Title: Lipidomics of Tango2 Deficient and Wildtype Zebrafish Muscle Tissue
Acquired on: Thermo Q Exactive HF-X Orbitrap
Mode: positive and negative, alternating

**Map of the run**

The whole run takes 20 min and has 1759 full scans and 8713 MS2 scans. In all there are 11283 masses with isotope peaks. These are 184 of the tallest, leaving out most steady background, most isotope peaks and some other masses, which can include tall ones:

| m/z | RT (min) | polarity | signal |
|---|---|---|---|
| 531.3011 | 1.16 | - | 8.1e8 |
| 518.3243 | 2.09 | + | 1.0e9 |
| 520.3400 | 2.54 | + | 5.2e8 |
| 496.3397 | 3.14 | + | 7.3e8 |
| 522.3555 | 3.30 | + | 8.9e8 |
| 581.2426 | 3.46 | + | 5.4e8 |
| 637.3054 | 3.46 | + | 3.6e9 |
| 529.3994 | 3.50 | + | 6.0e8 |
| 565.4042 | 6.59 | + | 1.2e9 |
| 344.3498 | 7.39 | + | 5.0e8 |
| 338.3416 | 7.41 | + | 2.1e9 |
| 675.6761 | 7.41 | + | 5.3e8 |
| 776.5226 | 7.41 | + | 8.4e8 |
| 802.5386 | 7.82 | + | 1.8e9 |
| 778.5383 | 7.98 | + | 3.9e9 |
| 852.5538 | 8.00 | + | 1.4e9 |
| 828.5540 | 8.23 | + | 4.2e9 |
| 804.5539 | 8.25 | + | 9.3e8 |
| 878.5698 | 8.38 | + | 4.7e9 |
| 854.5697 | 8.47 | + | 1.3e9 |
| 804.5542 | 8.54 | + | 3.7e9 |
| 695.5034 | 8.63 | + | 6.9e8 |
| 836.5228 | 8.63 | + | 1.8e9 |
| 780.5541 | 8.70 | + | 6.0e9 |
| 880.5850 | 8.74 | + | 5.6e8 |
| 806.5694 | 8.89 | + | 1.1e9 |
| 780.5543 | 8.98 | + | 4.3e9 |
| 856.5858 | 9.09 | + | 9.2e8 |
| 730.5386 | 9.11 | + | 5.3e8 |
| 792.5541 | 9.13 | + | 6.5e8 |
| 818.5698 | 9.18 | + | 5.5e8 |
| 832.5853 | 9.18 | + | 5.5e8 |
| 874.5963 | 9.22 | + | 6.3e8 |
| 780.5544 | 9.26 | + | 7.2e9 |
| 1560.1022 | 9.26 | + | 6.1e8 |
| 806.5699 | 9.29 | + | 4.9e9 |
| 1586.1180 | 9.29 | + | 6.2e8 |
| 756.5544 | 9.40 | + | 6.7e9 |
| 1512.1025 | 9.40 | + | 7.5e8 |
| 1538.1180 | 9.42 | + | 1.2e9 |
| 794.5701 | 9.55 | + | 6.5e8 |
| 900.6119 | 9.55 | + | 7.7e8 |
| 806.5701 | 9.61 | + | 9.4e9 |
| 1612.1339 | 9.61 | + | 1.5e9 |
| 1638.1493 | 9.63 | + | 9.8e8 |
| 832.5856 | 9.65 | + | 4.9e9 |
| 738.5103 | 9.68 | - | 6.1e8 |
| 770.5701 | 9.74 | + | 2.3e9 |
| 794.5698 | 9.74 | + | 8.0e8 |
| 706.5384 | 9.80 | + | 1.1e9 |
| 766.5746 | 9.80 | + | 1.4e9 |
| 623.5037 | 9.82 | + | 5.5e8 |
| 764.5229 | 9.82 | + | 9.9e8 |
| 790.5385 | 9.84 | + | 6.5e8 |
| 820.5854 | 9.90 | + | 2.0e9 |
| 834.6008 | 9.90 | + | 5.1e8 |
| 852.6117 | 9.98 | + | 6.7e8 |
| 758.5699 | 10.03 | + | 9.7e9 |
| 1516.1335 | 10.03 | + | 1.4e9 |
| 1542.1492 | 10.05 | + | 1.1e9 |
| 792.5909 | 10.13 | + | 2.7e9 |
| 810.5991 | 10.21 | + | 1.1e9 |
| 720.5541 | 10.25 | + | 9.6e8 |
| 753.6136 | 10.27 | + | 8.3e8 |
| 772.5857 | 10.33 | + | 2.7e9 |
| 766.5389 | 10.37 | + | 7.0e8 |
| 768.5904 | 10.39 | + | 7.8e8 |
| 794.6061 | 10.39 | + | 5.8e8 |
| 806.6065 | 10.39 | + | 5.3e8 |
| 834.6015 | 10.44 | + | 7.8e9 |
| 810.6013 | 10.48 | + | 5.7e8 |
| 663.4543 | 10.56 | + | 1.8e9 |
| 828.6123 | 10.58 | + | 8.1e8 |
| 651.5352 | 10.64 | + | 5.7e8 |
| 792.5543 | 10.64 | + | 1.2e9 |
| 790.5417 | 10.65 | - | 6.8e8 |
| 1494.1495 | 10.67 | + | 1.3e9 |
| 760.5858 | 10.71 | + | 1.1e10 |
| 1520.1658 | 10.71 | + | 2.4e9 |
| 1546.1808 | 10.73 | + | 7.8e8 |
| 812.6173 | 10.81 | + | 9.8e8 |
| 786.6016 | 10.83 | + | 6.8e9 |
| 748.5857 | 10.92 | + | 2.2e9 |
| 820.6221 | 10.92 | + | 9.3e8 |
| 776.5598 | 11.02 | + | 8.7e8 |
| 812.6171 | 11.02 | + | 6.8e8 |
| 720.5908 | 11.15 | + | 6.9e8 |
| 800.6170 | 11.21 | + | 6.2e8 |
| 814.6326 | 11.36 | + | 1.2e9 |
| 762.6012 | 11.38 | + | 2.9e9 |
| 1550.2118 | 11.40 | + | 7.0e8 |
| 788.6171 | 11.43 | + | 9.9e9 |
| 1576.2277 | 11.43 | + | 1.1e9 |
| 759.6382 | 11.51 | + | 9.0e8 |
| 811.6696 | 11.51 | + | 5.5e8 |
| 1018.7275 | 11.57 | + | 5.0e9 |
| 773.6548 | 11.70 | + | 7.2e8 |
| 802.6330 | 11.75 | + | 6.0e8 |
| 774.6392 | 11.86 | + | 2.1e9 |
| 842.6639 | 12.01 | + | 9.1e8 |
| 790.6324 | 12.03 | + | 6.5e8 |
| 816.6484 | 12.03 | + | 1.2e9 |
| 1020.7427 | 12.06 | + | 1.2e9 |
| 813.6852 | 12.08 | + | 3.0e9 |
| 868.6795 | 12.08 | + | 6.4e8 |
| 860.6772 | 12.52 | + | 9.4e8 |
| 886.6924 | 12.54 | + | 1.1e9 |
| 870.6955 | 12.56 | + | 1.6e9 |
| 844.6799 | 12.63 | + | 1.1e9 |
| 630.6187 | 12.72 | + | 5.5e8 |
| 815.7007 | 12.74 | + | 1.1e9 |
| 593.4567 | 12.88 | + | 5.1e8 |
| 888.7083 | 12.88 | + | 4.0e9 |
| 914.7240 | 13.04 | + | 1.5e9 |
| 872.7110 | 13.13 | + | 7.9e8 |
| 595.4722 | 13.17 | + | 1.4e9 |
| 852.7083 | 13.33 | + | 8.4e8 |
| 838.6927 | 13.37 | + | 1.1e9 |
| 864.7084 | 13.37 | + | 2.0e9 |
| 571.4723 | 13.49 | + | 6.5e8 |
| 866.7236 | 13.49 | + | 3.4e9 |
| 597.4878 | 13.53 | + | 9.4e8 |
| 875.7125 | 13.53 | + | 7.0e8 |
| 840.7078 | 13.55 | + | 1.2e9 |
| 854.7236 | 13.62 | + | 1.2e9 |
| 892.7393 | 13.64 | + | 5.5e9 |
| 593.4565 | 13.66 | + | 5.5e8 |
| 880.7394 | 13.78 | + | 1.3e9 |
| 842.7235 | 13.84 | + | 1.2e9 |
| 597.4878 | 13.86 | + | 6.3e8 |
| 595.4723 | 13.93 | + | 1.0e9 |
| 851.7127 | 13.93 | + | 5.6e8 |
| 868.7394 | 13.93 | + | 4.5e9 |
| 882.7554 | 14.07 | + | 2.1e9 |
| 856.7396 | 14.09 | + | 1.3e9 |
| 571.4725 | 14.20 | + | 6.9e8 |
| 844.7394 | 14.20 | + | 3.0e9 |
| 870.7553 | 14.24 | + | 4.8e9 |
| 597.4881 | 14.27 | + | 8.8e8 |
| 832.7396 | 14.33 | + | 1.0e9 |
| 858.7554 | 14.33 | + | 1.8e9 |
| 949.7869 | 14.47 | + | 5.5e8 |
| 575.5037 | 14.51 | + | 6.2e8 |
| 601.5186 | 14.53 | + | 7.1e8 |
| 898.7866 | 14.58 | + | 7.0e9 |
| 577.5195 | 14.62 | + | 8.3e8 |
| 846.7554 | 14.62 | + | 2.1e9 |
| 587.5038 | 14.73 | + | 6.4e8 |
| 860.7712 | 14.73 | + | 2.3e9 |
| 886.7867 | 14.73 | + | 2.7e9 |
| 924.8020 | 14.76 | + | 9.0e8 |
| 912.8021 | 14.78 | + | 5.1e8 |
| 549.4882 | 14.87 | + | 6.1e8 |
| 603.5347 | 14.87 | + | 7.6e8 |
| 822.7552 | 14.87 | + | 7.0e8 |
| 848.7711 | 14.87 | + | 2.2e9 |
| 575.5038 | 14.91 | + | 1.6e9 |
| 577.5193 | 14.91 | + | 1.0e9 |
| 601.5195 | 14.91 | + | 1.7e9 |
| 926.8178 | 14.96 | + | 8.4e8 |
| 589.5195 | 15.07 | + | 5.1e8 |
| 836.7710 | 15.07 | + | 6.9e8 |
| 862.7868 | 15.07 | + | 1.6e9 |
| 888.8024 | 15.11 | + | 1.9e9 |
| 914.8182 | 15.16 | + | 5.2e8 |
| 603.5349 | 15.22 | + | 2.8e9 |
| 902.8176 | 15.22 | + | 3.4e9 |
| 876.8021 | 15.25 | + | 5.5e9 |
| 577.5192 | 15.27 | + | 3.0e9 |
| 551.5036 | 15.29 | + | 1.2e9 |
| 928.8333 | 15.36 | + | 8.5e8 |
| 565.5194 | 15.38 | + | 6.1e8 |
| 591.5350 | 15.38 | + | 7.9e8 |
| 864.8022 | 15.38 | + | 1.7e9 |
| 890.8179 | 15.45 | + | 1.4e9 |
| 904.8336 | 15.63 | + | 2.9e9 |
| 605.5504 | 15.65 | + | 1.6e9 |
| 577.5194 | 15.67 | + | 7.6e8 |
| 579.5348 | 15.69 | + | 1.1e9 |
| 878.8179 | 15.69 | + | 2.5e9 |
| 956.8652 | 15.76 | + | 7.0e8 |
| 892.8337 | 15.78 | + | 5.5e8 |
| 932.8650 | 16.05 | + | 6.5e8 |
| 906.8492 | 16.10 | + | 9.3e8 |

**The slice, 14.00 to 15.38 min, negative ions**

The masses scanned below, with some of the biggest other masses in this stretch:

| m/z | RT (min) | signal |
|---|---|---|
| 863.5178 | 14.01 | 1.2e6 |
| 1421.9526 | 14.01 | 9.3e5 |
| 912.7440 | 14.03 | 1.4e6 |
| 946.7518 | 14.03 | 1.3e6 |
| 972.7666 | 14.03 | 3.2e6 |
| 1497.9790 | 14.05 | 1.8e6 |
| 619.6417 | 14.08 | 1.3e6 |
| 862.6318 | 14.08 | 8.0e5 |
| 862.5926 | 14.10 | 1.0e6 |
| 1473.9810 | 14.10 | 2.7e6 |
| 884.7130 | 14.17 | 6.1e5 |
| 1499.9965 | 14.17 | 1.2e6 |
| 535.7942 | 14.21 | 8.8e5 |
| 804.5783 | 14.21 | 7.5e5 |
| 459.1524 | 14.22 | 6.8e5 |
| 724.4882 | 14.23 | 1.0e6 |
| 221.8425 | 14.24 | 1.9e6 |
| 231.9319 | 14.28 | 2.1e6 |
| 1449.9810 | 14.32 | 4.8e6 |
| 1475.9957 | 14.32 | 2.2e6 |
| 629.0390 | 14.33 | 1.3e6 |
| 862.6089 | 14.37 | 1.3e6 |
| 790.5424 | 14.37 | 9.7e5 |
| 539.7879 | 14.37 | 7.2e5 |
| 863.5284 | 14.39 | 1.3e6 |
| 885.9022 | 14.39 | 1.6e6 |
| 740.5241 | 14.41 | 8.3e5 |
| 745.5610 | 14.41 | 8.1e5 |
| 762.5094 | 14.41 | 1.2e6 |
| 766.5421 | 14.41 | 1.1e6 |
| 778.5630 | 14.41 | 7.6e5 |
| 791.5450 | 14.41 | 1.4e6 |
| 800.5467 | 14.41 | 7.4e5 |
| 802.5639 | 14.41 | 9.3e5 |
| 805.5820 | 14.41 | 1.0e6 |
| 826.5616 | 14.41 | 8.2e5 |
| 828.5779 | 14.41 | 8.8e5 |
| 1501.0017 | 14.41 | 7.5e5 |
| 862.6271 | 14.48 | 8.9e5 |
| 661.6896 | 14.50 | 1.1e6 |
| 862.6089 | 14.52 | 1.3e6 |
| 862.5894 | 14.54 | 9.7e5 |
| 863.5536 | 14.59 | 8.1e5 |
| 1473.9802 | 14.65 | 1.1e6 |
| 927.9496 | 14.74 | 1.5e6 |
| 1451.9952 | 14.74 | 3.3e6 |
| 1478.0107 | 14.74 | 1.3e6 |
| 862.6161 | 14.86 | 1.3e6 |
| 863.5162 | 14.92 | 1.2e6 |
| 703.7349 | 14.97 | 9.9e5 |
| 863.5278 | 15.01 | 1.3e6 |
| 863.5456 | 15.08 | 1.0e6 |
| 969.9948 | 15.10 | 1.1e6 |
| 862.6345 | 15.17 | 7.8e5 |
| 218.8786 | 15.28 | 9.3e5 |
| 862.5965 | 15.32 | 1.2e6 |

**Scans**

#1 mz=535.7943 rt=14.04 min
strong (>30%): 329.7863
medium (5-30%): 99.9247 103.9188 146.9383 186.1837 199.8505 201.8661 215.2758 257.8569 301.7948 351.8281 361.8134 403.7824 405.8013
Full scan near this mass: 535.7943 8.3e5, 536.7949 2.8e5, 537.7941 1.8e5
Reads as inorganic or metal-containing ion. Confidence 0.80.

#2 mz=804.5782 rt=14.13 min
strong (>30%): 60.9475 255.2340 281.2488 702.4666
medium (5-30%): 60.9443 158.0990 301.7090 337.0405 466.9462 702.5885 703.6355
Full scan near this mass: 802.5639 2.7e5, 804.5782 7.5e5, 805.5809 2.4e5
Likely formula C42H82NO8P ([M+HCOO]-, ion C43H83NO10P-). Confidence 0.76.
Annotated peaks: 158.0990: C11H12N- | 255.2340: C16H31O2- | 281.2488: C18H33O2-

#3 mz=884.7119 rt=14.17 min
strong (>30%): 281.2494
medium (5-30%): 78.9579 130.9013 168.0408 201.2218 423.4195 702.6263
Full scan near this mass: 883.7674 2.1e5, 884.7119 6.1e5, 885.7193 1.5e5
A weak lead: PE 46:1, C51H100NO8P, [M-H]-. Confidence 0.59.
Annotated peaks: 281.2494: C18H33O2-

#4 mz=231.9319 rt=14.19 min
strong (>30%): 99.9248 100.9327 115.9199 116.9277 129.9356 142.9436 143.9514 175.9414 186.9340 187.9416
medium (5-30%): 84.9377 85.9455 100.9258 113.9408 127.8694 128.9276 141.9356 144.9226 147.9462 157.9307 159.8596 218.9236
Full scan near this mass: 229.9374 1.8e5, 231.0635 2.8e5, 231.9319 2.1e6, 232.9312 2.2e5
Reads as inorganic or metal-containing ion. Confidence 0.80.

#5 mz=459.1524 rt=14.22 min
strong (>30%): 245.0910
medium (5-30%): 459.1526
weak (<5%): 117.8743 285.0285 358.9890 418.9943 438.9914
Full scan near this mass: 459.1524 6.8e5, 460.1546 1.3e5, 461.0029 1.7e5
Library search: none. Formula candidates: C21H23N4O8- 0.24.

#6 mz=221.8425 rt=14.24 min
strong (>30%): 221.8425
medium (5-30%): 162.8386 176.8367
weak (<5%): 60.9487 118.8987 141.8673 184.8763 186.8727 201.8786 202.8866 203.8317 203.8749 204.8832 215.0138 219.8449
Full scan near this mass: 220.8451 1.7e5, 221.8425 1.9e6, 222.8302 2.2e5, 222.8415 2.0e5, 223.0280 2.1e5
Reads as inorganic or metal-containing ion. Confidence 0.80.

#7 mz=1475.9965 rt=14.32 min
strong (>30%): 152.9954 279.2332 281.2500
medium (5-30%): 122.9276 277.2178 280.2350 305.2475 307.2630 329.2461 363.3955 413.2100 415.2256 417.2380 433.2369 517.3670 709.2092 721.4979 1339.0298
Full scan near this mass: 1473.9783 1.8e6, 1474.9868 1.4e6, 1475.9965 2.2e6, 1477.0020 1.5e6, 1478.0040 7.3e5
Best ion formula, uncertain: C83H145O17P2-. Confidence 0.76.
Annotated peaks: 277.2178: C18H29O2- | 279.2332: C18H31O2- | 281.2500: C18H33O2- | 413.2100: C21H34O6P- | 415.2256: C21H36O6P- | 433.2369: C21H38O7P- | 517.3670: C28H54O6P-

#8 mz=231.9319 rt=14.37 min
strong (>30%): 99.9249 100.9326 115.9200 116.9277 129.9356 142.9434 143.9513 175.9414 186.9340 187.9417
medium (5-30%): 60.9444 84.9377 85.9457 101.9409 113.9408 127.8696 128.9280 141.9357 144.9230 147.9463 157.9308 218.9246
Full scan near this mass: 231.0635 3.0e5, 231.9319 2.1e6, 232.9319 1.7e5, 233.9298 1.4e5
Reads as inorganic or metal-containing ion. Confidence 0.80.

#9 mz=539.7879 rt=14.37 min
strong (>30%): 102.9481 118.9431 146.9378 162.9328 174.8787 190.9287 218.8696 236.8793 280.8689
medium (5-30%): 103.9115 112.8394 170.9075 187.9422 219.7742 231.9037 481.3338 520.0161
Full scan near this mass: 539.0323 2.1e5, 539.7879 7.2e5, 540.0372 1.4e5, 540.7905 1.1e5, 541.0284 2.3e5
Reads as inorganic or metal-containing ion. Confidence 0.80.

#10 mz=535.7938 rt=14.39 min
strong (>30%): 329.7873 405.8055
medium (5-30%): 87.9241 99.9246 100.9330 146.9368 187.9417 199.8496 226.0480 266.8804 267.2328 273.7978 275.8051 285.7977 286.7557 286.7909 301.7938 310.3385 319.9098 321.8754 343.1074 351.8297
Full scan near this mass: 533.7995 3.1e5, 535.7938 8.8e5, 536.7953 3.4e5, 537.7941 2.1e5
Reads as inorganic or metal-containing ion. Confidence 0.65.

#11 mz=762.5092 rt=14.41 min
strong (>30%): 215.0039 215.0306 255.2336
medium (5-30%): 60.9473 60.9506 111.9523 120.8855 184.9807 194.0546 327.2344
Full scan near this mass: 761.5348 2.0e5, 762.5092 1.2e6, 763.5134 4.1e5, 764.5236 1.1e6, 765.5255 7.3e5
Best ion formula, uncertain: C43H73NO8P-.

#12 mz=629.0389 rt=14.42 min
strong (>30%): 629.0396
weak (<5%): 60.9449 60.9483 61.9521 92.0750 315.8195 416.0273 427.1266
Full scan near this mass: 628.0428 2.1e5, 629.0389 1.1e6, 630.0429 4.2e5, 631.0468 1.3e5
Reads as inorganic or metal-containing ion. Confidence 0.65.

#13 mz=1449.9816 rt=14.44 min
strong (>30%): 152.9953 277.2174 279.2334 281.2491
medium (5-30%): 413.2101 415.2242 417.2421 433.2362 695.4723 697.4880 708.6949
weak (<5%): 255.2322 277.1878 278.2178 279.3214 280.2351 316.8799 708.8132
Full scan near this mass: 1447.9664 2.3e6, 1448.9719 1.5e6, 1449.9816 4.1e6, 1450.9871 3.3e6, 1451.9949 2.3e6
Likely formula C81H144O17P2 ([M-H]-, ion C81H143O17P2-). Confidence 0.77. Likely class: Glycerophospholipids.
Annotated peaks: 277.2174: C18H29O2- | 279.2334: C18H31O2- | 281.2491: C18H33O2- | 413.2101: C21H34O6P- | 417.2421: C21H38O6P- | 433.2362: C21H38O7P-

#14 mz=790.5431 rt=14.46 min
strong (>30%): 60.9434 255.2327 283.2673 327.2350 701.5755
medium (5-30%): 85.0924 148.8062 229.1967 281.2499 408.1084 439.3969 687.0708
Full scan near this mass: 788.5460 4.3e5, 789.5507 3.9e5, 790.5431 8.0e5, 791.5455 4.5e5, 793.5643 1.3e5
Best ion formula, uncertain: C45H77NO8P-. This scan alone may not settle the call.

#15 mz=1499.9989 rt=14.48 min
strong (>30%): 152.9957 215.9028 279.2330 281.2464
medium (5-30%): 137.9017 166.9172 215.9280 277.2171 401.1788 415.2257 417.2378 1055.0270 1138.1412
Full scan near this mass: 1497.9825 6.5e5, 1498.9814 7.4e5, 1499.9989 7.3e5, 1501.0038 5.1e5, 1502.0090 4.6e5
Best ion formula, uncertain: C85H145O17P2-.

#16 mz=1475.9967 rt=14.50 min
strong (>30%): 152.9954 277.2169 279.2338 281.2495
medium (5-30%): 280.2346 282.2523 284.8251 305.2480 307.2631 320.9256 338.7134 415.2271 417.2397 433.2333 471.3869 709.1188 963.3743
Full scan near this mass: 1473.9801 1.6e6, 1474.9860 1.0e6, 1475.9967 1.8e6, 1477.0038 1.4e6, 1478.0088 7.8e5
Best ion formula, uncertain: C83H145O17P2-. Confidence 0.76.
Annotated peaks: 279.2338: C18H31O2- | 281.2495: C18H33O2- | 415.2271: C21H36O6P- | 471.3869: C31H51O3-

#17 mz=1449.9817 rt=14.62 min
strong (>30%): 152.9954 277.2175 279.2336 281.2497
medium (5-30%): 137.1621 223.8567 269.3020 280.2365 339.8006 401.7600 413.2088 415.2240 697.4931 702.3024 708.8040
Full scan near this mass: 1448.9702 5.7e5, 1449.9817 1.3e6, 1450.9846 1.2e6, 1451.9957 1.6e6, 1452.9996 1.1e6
Likely formula C81H144O17P2 ([M-H]-, ion C81H143O17P2-). Confidence 0.76.
Annotated peaks: 277.2175: C18H29O2- | 279.2336: C18H31O2- | 281.2497: C18H33O2-

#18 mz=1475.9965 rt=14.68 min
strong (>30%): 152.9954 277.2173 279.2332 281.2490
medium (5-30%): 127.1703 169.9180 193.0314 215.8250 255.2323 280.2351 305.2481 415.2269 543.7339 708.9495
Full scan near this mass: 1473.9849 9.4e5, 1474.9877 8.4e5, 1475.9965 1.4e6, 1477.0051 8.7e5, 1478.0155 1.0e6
Best ion formula, uncertain: C83H145O17P2-. Confidence 0.76.
Annotated peaks: 277.2173: C18H29O2- | 279.2332: C18H31O2- | 281.2490: C18H33O2- | 415.2269: C21H36O6P-

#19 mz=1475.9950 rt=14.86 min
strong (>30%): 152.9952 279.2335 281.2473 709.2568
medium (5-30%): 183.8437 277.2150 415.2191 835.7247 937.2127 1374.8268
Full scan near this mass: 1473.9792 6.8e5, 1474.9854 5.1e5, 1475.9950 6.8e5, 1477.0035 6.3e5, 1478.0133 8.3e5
Best ion formula, uncertain: C83H145O17P2-.

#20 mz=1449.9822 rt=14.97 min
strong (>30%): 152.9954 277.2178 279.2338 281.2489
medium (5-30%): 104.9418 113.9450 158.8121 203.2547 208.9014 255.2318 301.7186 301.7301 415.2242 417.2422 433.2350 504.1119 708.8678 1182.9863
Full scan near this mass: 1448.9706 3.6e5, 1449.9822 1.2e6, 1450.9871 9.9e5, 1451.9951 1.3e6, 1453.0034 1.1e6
Likely formula C81H144O17P2 ([M-H]-, ion C81H143O17P2-). Confidence 0.75. Likely class: Glycerophospholipids.
Annotated peaks: 277.2178: C18H29O2- | 279.2338: C18H31O2- | 281.2489: C18H33O2- | 417.2422: C21H38O6P- | 504.1119: C24H26O8P2-•

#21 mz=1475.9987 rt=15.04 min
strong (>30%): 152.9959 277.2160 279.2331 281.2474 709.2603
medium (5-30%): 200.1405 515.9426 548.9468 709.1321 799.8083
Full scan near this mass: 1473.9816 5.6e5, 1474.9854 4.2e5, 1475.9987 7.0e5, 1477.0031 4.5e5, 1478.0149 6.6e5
Best ion formula, uncertain: C83H145O17P2-.

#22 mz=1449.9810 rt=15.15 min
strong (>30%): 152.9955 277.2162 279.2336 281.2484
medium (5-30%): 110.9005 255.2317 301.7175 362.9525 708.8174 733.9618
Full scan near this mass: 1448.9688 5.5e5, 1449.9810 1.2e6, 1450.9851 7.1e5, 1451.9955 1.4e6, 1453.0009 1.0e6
Likely formula C81H144O17P2 ([M-H]-, ion C81H143O17P2-). Confidence 0.75. Likely class: Glycerophospholipids.
Annotated peaks: 152.9955: C3H6O5P- | 279.2336: C18H31O2- | 362.9525: C7H9O13P2-

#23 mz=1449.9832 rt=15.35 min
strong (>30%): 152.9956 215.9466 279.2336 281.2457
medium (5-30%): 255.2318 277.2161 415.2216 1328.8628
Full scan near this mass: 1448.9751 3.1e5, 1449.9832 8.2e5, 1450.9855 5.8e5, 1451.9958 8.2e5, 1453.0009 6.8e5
Likely formula C81H144O17P2 ([M-H]-, ion C81H143O17P2-). Confidence 0.73.
Annotated peaks: 152.9956: C3H6O5P- | 279.2336: C18H31O2-

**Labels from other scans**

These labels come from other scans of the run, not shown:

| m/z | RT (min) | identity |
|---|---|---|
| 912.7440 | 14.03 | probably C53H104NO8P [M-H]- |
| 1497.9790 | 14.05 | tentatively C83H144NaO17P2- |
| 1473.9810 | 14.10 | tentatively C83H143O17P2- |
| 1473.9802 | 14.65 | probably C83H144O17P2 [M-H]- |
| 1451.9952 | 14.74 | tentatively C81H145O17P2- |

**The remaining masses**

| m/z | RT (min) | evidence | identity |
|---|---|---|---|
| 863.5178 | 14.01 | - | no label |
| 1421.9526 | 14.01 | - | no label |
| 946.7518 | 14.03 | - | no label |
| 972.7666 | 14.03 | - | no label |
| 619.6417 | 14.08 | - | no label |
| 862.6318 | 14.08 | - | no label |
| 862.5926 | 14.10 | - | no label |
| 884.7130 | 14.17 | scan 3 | tentatively PE 46:1, C51H100NO8P [M-H]- |
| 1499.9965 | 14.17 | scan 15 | tentatively C85H145O17P2- |
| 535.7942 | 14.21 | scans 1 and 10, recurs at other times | probably an inorganic or metal-containing ion (perhaps background, or a peak's tail) |
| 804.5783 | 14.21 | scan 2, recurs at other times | probably C42H82NO8P [M+HCOO]- (perhaps background, or a peak's tail) |
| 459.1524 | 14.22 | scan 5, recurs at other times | no label (perhaps background, or a peak's tail) |
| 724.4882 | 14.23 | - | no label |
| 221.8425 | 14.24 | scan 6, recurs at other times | probably an inorganic or metal-containing ion (perhaps background, or a peak's tail) |
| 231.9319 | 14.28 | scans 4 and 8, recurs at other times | probably an inorganic or metal-containing ion (perhaps background, or a peak's tail) |
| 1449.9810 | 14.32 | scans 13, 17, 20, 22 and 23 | probably C81H144O17P2 [M-H]- |
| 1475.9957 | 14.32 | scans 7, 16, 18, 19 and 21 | tentatively C83H145O17P2- |
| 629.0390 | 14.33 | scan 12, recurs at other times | probably an inorganic or metal-containing ion (perhaps background, or a peak's tail) |
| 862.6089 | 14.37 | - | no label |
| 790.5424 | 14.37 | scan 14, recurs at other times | tentatively C45H77NO8P- (perhaps background, or a peak's tail) |
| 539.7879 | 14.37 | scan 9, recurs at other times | probably an inorganic or metal-containing ion (perhaps background, or a peak's tail) |
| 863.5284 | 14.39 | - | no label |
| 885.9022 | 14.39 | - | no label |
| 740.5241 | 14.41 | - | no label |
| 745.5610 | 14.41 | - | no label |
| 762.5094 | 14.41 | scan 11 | tentatively C43H73NO8P- |
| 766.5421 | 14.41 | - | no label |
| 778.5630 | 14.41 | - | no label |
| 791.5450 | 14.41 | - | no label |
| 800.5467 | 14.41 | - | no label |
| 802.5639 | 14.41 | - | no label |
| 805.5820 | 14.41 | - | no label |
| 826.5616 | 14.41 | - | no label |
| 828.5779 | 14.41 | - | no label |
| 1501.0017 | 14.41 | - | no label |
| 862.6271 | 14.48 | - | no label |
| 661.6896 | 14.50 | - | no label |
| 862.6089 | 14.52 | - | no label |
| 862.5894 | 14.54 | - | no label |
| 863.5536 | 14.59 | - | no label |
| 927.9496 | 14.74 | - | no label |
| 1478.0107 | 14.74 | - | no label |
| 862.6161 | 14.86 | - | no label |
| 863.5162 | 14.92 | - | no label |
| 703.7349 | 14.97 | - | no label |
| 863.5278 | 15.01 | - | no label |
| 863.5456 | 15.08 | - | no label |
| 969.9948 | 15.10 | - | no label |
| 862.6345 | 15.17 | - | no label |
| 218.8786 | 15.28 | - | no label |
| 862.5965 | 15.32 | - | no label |